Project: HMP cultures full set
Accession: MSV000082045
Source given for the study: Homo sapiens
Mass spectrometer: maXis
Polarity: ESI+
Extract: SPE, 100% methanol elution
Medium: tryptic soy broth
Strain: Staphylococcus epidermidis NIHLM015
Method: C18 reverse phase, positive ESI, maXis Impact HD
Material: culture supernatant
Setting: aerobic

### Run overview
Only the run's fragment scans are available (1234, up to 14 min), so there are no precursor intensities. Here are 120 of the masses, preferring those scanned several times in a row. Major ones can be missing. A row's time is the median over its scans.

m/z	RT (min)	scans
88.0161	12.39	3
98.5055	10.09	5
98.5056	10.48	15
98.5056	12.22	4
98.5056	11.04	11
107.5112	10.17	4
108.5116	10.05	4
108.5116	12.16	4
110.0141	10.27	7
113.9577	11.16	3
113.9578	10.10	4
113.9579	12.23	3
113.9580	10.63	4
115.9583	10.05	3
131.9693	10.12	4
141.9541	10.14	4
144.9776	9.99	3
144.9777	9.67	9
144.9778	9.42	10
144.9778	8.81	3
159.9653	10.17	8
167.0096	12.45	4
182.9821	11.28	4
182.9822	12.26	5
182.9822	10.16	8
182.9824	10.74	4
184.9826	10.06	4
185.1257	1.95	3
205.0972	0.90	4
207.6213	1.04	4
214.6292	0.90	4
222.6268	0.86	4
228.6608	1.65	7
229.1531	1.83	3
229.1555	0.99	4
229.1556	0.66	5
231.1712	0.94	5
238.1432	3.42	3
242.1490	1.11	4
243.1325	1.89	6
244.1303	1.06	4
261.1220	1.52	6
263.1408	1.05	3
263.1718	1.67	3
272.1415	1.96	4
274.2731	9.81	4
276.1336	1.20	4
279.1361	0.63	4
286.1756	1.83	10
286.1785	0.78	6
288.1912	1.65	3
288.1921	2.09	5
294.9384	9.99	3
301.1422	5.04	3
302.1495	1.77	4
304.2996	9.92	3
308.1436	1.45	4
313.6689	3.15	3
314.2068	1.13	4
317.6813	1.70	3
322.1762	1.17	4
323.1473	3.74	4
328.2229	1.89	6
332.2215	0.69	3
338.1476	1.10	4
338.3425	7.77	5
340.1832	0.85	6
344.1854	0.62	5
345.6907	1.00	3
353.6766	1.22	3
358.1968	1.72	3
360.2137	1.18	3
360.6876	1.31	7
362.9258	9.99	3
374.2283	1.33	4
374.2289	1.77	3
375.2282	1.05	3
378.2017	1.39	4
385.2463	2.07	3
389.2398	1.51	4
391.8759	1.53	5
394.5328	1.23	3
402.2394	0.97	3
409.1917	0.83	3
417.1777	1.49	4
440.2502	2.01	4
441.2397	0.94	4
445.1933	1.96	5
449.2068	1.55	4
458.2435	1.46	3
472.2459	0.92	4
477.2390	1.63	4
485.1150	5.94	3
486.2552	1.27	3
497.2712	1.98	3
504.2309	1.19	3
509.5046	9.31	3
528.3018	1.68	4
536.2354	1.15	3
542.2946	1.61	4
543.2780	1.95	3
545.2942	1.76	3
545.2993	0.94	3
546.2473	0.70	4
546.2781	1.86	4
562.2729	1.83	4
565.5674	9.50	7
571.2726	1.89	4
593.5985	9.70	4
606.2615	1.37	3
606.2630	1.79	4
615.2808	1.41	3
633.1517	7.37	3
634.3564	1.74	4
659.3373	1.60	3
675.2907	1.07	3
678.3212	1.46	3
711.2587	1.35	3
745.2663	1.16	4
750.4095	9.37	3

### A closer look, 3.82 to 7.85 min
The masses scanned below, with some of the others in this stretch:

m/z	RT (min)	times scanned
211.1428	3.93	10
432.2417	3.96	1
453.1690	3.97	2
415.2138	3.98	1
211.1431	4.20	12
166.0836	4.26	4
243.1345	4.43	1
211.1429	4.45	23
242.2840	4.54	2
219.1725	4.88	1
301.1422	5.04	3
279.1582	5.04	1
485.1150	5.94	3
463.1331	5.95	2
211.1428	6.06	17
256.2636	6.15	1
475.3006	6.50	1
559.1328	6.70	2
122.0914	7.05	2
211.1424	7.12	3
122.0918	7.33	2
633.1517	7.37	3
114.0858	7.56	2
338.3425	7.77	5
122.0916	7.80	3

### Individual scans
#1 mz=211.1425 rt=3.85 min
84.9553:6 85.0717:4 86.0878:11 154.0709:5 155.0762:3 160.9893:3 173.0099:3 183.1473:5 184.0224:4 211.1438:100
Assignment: Best ion formula, uncertain: C11H19N2O2+. This scan alone may not settle the call.

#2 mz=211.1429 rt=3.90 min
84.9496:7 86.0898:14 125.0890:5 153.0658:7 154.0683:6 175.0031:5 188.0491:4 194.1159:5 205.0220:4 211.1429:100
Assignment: Composition C11H19N2O2+; not identified further. This scan alone may not settle the call.

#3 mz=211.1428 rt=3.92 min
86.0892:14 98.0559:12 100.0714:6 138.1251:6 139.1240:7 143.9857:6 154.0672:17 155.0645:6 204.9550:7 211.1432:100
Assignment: Best ion formula, uncertain: C11H19N2O2+. This scan alone may not settle the call.

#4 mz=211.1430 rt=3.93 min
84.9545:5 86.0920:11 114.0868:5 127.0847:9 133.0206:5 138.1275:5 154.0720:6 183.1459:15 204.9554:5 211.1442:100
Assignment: Best ion formula, uncertain: C11H19N2O2+.

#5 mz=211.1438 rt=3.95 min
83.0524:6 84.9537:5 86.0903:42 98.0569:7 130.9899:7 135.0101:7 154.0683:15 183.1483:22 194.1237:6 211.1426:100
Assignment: Ion C11H19N2O2+, likely [M+H]+ of C11H18N2O2; structure open.

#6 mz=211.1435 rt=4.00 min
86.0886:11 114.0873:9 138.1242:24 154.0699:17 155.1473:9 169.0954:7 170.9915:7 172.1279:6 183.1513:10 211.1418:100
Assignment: Best ion formula, uncertain: C11H19N2O2+.

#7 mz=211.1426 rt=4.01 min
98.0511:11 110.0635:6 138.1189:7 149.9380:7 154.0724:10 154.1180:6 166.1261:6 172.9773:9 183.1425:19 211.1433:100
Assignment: Composition C11H19N2O2+; not identified further. This scan alone may not settle the call.

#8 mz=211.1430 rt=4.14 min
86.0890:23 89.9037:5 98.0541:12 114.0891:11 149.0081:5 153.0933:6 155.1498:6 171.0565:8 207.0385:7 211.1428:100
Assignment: Best ion formula, uncertain: C11H19N2O2+.

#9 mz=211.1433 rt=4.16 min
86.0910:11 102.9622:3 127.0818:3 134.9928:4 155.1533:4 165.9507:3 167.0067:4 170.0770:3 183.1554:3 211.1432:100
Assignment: Composition C11H19N2O2+; not identified further. This scan alone may not settle the call.

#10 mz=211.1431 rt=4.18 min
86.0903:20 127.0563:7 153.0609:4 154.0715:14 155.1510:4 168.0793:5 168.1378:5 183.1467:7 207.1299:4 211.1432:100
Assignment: Composition C11H19N2O2+; not identified further. This scan alone may not settle the call.

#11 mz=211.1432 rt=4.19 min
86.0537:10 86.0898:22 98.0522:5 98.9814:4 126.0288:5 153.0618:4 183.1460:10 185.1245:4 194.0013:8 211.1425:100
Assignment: Best ion formula, uncertain: C11H19N2O2+.

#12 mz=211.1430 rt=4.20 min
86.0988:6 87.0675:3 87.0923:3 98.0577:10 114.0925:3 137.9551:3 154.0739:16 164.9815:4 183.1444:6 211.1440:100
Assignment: [M+H]+ of C11H18N2O2; probably Cyclo(proline-leucine), CC(C)CC1NC(=O)C2CCCN2C1=O or a near isomer.

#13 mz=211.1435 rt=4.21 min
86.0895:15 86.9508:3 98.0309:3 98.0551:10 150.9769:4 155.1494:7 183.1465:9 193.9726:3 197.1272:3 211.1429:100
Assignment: Best ion formula, uncertain: C11H19N2O2+.

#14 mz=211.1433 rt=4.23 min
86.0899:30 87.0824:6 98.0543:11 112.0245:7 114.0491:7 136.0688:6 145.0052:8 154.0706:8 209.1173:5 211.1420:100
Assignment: Composition C11H19N2O2+; not identified further. This scan alone may not settle the call.

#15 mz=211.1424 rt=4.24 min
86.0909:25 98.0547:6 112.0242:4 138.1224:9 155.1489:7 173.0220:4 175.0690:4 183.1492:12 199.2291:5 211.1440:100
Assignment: Composition C11H19N2O2+; not identified further. This scan alone may not settle the call.

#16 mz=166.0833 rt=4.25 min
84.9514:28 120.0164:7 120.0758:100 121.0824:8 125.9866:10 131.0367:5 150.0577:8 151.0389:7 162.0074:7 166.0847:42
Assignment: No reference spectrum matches. Ranked ion formulas (unconfirmed): C4H12N3O4+ 0.12.

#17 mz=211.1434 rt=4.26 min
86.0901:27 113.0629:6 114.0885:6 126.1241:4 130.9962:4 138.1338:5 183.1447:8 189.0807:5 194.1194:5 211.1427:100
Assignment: Ion C11H19N2O2+, likely [M+H]+ of C11H18N2O2; structure open.

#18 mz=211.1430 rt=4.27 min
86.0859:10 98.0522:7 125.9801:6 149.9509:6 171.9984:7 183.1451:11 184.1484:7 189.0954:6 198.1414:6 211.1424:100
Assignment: Composition C11H19N2O2+; not identified further. This scan alone may not settle the call.

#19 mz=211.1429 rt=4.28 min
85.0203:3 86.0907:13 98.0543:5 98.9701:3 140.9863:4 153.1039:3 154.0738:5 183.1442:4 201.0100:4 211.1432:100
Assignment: Composition C11H19N2O2+; not identified further. This scan alone may not settle the call.

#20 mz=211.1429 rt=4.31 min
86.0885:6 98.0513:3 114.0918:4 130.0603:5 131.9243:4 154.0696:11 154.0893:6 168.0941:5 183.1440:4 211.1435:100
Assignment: Composition C11H19N2O2+; not identified further. This scan alone may not settle the call.

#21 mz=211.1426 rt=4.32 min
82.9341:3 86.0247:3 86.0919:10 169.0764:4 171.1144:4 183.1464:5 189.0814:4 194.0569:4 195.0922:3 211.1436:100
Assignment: Composition C11H19N2O2+; not identified further. This scan alone may not settle the call.

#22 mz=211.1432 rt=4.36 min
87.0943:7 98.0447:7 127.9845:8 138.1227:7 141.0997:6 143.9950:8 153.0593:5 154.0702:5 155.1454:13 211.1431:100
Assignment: Best ion formula, uncertain: C11H19N2O2+. This scan alone may not settle the call.

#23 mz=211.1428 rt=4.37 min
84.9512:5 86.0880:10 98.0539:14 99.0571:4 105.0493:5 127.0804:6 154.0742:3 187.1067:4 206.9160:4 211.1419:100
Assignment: Composition C11H19N2O2+; not identified further. This scan alone may not settle the call.

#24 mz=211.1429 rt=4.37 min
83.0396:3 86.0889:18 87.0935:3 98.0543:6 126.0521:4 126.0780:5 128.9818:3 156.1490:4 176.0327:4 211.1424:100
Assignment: Composition C11H19N2O2+; not identified further. This scan alone may not settle the call.

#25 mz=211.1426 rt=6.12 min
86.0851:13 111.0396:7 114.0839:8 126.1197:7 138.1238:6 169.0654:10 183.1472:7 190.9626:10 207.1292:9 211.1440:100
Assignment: Best ion formula, uncertain: C11H19N2O2+. This scan alone may not settle the call.

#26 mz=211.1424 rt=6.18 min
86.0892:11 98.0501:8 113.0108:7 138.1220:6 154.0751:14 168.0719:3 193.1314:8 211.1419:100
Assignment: Best ion formula, uncertain: C11H19N2O2+. This scan alone may not settle the call.

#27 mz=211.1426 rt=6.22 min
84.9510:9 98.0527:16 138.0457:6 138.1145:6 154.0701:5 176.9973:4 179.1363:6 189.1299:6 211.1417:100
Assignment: Best ion formula, uncertain: C11H19N2O2+. This scan alone may not settle the call.

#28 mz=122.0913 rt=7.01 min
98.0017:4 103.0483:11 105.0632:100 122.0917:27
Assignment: Best ion formula, uncertain: C3H12N3O2+. This scan alone may not settle the call.

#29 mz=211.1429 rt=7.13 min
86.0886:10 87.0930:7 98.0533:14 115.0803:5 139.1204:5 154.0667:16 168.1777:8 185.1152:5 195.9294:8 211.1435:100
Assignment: Best ion formula, uncertain: C11H19N2O2+. This scan alone may not settle the call.

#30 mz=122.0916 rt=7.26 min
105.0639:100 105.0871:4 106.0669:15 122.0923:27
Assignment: Best ion formula, uncertain: C3H12N3O2+. This scan alone may not settle the call.

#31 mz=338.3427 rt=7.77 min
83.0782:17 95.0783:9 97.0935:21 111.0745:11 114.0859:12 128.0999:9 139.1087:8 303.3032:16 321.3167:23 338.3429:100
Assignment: Best ion formula, uncertain: C22H44NO+.

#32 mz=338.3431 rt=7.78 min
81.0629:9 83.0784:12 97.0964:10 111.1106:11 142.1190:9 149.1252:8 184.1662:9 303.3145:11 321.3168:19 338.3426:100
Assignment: Best ion formula, uncertain: C22H44NO+.

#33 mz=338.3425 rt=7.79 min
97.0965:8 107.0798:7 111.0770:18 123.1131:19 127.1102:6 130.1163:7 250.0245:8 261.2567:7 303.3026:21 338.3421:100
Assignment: Ion C22H44NO+, likely [M+H]+ of C22H43NO; structure open.

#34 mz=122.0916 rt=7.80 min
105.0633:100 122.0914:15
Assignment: Best ion formula, uncertain: C3H12N3O2+. This scan alone may not settle the call.

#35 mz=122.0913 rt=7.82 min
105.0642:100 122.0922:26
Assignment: Best ion formula, uncertain: C3H12N3O2+. This scan alone may not settle the call.

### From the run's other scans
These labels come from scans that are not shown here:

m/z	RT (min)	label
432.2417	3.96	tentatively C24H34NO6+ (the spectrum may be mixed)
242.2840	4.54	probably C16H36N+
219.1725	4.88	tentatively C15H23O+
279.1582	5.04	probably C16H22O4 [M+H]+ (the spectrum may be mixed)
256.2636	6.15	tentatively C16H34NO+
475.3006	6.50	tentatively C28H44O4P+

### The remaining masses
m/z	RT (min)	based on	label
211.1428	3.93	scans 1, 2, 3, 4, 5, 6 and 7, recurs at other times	probably C11H18N2O2 [M+H]+ (perhaps background, or a peak's tail)
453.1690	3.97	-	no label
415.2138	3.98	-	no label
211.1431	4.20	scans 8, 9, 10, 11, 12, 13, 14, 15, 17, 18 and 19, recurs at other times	likely Cyclo(proline-leucine) or an isomer, C11H18N2O2 [M+H]+ (perhaps background, or a peak's tail)
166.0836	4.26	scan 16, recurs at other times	no label (perhaps background, or a peak's tail)
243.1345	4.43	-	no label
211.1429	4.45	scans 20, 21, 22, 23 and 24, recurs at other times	probably C11H19N2O2+ (perhaps background, or a peak's tail)
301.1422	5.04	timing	probably [M+Na]+ of the molecule that gives 279.1582 (C16H22O4)
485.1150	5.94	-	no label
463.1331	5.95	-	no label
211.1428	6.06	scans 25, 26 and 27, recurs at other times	tentatively C11H19N2O2+ (perhaps background, or a peak's tail)
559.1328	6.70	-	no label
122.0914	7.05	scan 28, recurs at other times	tentatively C3H12N3O2+ (perhaps background, or a peak's tail)
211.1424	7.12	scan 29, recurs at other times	tentatively C11H19N2O2+ (perhaps background, or a peak's tail)
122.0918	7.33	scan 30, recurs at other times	tentatively C3H12N3O2+ (perhaps background, or a peak's tail)
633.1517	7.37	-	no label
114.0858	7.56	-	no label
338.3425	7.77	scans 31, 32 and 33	probably C22H43NO [M+H]+
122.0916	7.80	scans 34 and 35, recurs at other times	tentatively C3H12N3O2+ (perhaps background, or a peak's tail)

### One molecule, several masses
- At 5.04 min, 2 masses probably come from one molecule, C16H22O4: 279.1582 [M+H]+ and 301.1422 [M+Na]+.